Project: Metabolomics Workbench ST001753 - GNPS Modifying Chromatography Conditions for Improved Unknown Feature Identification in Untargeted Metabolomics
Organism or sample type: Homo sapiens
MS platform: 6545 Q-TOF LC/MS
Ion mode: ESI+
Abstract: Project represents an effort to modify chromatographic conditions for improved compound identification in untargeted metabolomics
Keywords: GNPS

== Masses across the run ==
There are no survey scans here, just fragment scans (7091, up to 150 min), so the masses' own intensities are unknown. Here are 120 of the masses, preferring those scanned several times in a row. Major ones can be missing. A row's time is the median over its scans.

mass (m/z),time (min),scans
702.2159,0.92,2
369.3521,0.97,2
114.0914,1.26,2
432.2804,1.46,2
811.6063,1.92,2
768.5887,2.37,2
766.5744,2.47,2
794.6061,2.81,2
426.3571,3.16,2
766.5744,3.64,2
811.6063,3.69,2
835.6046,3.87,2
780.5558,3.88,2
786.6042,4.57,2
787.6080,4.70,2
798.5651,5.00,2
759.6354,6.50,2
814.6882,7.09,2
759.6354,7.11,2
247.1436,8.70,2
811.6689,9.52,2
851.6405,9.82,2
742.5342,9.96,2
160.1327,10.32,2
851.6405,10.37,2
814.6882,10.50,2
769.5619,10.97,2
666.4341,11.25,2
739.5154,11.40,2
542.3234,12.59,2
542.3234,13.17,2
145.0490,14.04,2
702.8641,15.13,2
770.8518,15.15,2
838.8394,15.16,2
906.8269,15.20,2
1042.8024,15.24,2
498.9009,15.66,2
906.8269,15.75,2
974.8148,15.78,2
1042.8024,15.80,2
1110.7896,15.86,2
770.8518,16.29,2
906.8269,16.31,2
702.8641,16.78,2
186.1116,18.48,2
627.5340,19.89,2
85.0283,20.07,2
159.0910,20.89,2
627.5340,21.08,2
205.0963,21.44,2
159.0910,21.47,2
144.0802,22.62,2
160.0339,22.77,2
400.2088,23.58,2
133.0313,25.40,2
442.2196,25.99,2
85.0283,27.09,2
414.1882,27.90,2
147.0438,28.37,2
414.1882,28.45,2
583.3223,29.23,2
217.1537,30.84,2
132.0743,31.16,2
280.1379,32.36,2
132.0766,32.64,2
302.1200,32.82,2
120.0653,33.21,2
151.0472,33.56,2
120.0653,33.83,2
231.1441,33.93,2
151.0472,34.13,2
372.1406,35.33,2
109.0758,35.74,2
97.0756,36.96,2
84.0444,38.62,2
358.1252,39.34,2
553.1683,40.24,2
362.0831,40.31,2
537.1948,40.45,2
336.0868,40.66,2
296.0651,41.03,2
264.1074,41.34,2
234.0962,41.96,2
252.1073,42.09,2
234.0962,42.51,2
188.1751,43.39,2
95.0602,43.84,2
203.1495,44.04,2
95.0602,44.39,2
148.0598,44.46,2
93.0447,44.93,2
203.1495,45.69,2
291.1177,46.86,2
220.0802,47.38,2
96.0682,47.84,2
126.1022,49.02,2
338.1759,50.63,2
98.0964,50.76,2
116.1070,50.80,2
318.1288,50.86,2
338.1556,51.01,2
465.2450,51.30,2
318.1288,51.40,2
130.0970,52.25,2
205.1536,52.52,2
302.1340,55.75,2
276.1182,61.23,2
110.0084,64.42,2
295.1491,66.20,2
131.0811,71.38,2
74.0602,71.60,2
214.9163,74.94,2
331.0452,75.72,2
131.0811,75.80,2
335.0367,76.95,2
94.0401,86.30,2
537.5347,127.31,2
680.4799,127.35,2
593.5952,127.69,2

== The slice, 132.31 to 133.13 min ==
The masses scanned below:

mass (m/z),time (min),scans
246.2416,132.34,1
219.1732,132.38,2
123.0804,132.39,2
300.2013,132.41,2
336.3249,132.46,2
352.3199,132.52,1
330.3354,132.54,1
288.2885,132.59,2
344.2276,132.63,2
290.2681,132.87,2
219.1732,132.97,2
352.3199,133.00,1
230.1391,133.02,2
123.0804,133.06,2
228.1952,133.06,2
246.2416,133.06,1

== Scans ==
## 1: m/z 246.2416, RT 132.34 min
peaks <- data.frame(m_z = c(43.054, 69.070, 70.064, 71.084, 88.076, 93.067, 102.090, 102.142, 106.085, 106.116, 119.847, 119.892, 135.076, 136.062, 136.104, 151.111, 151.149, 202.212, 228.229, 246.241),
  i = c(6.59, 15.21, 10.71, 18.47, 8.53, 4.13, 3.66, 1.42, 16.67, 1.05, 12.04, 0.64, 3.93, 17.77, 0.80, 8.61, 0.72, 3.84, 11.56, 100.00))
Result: Assigned product ions: 88.076 C4H10NO+, 70.064 C4H8N+, 69.070 C5H9+, 43.054 C3H7+. Likely formula C14H31NO2 ([M+H]+, ion C14H32NO2+).

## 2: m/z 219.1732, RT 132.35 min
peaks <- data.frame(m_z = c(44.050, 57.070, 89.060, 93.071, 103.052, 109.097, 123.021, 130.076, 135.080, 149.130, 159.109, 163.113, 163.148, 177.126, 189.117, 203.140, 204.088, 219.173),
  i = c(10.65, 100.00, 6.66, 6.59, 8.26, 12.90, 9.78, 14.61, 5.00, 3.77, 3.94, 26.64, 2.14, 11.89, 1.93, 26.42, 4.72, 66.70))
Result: Ion formula C15H23O+; adduct and structure open. This scan alone may not settle the call. (p = 0.96).
Possible structures for C15H22O [M+H]+ (probability):
C=C1C=C(C(C)(C)C)C(=O)C(C(C)(C)C)=C1: 0.16
3,5-Di-tert-butylbenzaldehyde, CC(C)(C)c1cc(C=O)cc(C(C)(C)C)c1: 0.04
not listed: 0.80

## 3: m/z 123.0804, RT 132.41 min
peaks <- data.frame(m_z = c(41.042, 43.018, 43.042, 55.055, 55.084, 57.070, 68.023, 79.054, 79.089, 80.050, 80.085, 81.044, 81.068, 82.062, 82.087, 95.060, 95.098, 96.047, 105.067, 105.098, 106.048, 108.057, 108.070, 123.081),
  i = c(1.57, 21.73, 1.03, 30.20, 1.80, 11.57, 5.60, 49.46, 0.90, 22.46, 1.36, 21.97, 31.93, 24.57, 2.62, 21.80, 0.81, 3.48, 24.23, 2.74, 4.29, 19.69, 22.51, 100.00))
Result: Peaks explained: 79.054 C6H7+, 57.070 C4H9+, 55.055 C4H7+, 43.018 C2H3O+. Ion formula C8H11O+; adduct and structure open.

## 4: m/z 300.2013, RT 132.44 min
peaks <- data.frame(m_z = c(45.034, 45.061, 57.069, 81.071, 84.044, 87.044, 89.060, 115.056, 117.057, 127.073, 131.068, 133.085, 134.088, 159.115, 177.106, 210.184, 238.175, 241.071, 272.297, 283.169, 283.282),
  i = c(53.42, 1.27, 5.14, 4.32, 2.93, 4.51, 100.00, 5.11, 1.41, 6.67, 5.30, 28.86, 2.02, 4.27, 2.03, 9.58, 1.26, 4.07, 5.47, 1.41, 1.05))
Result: Assigned product ions: 133.085 C6H13O3+, 89.060 C4H9O2+, 57.069 C4H9+, 45.034 C2H5O+. Likely Hexaethylene glycol, OCCOCCOCCOCCOCCOCCO (C12H26O7, [M+NH4]+). (p = 0.88).
Possible structures for C12H26O7 [M+NH4]+ (probability):
Hexaethylene glycol, OCCOCCOCCOCCOCCOCCO: 0.88
not listed: 0.12

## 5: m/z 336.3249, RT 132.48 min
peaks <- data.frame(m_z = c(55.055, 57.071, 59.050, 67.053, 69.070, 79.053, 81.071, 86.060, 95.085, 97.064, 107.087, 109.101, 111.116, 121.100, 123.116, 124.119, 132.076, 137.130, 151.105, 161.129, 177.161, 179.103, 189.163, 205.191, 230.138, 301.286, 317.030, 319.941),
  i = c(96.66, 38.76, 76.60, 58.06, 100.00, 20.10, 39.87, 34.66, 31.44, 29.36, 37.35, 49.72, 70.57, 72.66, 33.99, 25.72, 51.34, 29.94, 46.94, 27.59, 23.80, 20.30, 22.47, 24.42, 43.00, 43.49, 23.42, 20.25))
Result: Fragment formulas: 121.100 C9H13+, 111.116 C8H15+, 69.070 C5H9+, 67.053 C5H7+, 59.050 C3H7O+, 55.055 C4H7+. Ion formula probably C22H42NO+. (p = 0.87)

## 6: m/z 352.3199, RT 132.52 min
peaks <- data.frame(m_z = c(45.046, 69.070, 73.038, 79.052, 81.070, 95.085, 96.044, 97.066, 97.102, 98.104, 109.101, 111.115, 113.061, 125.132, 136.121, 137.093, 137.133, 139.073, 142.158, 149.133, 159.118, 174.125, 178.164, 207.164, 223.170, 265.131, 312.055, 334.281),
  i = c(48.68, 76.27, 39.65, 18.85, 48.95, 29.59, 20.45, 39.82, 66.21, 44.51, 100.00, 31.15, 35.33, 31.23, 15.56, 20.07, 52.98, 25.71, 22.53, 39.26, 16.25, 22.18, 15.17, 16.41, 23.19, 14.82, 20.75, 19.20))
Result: Peaks explained: 137.133 C10H17+, 109.101 C8H13+, 69.070 C5H9+. Ion formula C22H42NO2+; adduct and structure open.

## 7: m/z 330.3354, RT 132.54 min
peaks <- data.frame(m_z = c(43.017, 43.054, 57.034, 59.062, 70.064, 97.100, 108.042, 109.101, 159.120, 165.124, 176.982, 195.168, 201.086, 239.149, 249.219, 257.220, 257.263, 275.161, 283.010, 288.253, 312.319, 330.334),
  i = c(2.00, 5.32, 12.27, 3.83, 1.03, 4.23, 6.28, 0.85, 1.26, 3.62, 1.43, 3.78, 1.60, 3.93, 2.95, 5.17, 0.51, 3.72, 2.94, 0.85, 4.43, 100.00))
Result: Ion formula probably C20H44NO2+. This scan alone may not settle the call.

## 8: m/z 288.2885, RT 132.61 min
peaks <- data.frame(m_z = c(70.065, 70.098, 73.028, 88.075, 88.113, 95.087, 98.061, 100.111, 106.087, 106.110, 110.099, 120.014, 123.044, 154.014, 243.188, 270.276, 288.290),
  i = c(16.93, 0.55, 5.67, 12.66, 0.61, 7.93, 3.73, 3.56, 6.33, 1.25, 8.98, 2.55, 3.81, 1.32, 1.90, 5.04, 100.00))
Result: Assigned product ions: 106.087 C4H12NO2+, 88.075 C4H10NO+, 73.028 C3H5O2+, 70.065 C4H8N+. Ion formula probably C17H38NO2+. (p = 0.88)

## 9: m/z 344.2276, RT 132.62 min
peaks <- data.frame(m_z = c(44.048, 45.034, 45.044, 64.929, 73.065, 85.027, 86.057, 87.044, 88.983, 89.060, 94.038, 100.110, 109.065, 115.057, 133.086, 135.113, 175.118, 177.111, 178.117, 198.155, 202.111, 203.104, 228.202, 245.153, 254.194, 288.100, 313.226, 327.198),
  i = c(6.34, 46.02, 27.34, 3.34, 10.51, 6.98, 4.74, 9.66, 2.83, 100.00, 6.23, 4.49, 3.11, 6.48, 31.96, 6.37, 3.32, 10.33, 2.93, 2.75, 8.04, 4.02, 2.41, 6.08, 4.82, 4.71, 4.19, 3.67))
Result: [M+NH4]+ of C14H30O8: heptaethylene glycol, OCCOCCOCCOCCOCCOCCOCCO. (p = 0.92). Likely class: Organooxygen compounds.
Possible structures for C14H30O8 [M+NH4]+ (probability):
heptaethylene glycol, OCCOCCOCCOCCOCCOCCOCCO: 0.92
not listed: 0.08

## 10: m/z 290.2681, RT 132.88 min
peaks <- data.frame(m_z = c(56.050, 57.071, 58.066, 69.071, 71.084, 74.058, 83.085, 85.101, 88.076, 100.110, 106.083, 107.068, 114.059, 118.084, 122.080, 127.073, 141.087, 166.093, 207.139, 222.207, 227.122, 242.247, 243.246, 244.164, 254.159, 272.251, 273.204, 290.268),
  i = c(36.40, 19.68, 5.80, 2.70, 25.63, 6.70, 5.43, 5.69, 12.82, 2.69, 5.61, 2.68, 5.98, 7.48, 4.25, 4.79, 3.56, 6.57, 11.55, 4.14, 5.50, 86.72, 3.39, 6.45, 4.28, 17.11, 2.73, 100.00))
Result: Peaks explained: 242.247 C15H32NO+, 56.050 C3H6N+. Likely formula C16H35NO3 ([M+H]+, ion C16H36NO3+). (p = 0.72).
Possible structures for C16H35NO3 [M+H]+ (probability):
N,N-bis(2-hydroxyethyl)dodecan-1-amine oxide, CCCCCCCCCCCC[N+]([O-])(CCO)CCO: 0.34
not listed: 0.66

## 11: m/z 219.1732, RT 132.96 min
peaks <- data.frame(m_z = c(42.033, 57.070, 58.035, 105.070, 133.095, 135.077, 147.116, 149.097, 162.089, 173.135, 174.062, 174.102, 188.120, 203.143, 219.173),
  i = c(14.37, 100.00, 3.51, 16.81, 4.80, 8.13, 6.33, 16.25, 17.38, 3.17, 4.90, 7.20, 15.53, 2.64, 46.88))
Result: Fragment formulas: 105.070 C8H9+, 57.070 C4H9+. Ion formula probably C15H23O+. (p = 0.80)

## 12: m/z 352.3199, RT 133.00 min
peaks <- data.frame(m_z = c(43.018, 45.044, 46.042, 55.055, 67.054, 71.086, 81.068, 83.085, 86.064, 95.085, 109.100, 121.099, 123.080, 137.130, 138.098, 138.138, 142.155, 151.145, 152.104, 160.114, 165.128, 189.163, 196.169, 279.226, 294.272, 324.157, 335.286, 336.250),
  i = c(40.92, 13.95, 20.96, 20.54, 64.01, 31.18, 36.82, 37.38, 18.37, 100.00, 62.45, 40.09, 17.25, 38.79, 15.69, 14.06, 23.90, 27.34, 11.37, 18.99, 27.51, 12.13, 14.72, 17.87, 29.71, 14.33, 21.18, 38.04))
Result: Assigned product ions: 109.100 C8H13+, 95.085 C7H11+, 67.054 C5H7+. Ion formula probably C22H42NO2+. (p = 0.83)

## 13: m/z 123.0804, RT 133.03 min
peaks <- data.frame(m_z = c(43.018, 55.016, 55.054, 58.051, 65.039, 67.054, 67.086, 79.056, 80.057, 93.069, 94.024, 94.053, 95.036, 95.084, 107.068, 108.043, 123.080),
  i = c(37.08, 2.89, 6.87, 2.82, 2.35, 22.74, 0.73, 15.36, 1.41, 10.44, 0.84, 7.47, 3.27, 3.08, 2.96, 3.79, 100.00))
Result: Likely formula C8H10O ([M+H]+, ion C8H11O+). (p = 0.81)

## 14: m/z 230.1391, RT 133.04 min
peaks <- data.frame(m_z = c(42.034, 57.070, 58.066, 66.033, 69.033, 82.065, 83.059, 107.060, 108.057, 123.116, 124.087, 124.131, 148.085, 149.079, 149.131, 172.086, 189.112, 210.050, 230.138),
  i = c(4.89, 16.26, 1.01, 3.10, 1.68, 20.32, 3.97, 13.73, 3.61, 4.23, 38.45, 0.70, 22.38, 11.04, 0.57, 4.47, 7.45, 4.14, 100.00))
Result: Ion formula C12H16N5+; adduct and structure open. (p = 0.94) Likely class: Diazines.

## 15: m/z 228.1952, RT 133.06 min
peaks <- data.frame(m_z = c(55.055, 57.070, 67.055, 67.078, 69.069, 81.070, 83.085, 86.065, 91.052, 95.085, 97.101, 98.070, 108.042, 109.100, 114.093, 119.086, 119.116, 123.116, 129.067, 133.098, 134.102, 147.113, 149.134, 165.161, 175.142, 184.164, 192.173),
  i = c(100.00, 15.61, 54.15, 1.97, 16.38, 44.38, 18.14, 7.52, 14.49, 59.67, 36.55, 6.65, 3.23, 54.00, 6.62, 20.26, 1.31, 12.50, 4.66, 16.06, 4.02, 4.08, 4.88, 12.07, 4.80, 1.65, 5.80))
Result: Assigned ions: 95.085 C7H11+, 67.055 C5H7+, 55.055 C4H7+. Ion formula C13H26NO2+; adduct and structure open. (p = 1.00)

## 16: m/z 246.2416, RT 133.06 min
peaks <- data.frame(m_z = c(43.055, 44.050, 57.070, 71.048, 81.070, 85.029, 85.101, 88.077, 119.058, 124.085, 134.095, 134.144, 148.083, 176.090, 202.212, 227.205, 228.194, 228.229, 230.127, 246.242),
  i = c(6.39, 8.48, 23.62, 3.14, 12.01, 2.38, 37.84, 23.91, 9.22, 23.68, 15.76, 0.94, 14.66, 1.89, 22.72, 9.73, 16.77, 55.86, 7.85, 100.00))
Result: Fragments: 88.077 C4H10NO+, 85.101 C6H13+, 81.070 C6H9+, 57.070 C4H9+. Ion formula probably C14H32NO2+.

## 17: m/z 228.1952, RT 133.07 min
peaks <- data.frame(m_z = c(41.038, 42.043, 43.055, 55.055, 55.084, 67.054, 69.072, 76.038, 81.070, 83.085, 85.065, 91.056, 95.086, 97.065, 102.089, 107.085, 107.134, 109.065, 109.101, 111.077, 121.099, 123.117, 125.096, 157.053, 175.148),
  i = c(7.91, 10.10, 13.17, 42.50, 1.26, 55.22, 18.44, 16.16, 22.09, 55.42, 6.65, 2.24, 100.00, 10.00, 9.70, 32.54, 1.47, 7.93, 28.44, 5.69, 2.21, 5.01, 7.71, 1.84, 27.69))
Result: Assigned ions: 109.101 C8H13+, 107.085 C8H11+, 95.086 C7H11+, 83.085 C6H11+, 67.054 C5H7+, 55.055 C4H7+. Ion formula C13H26NO2+; adduct and structure open. (p = 1.00)

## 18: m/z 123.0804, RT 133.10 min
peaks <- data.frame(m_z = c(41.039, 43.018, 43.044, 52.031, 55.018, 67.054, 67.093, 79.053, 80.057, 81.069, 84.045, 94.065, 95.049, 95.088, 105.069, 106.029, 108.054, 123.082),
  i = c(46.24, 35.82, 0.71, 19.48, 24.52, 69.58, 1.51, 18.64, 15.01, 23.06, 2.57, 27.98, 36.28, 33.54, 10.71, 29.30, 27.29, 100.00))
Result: Peaks explained: 95.049 C6H7O+, 81.069 C6H9+, 67.054 C5H7+, 55.018 C3H3O+, 43.018 C2H3O+, 41.039 C3H5+. Ion formula C8H11O+; adduct and structure open. (p = 0.98).
Possible structures for C8H10O [M+H]+ (probability):
4-methylcyclohepta-1,3,6-trien-1-ol, CC1=CC=C(O)C=CC1: 0.13
7-methylcyclohepta-1,4,6-trien-1-ol, CC1=CC=CCC=C1O: 0.03
not listed: 0.84

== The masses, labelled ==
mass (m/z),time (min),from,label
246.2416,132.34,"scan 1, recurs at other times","probably C14H31NO2 [M+H]+ (perhaps background, or a peak's tail)"
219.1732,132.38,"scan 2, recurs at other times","probably C15H23O+ (perhaps background, or a peak's tail)"
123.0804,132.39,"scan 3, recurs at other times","probably C8H11O+ (perhaps background, or a peak's tail)"
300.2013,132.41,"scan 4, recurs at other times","likely Hexaethylene glycol, C12H26O7 [M+NH4]+, usually a lab contaminant (perhaps background, or a peak's tail)"
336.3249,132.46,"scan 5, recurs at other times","tentatively C22H42NO+ (perhaps background, or a peak's tail)"
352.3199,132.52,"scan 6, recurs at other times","probably C22H42NO2+ (perhaps background, or a peak's tail)"
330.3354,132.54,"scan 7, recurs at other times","tentatively C20H44NO2+ (perhaps background, or a peak's tail)"
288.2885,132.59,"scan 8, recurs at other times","tentatively C17H38NO2+ (perhaps background, or a peak's tail)"
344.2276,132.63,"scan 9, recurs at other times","heptaethylene glycol, C14H30O8 [M+NH4]+, usually a lab contaminant (perhaps background, or a peak's tail)"
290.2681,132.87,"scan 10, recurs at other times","probably C16H35NO3 [M+H]+ (perhaps background, or a peak's tail)"
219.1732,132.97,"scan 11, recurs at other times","tentatively C15H23O+ (perhaps background, or a peak's tail)"
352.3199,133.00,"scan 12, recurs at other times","tentatively C22H42NO2+ (perhaps background, or a peak's tail)"
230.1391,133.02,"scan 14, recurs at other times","C12H16N5+ (perhaps background, or a peak's tail)"
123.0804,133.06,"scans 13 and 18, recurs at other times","probably C8H10O [M+H]+ (perhaps background, or a peak's tail)"
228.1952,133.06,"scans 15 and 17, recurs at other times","C13H26NO2+ (perhaps background, or a peak's tail)"
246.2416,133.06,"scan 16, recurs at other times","tentatively C14H32NO2+ (perhaps background, or a peak's tail)"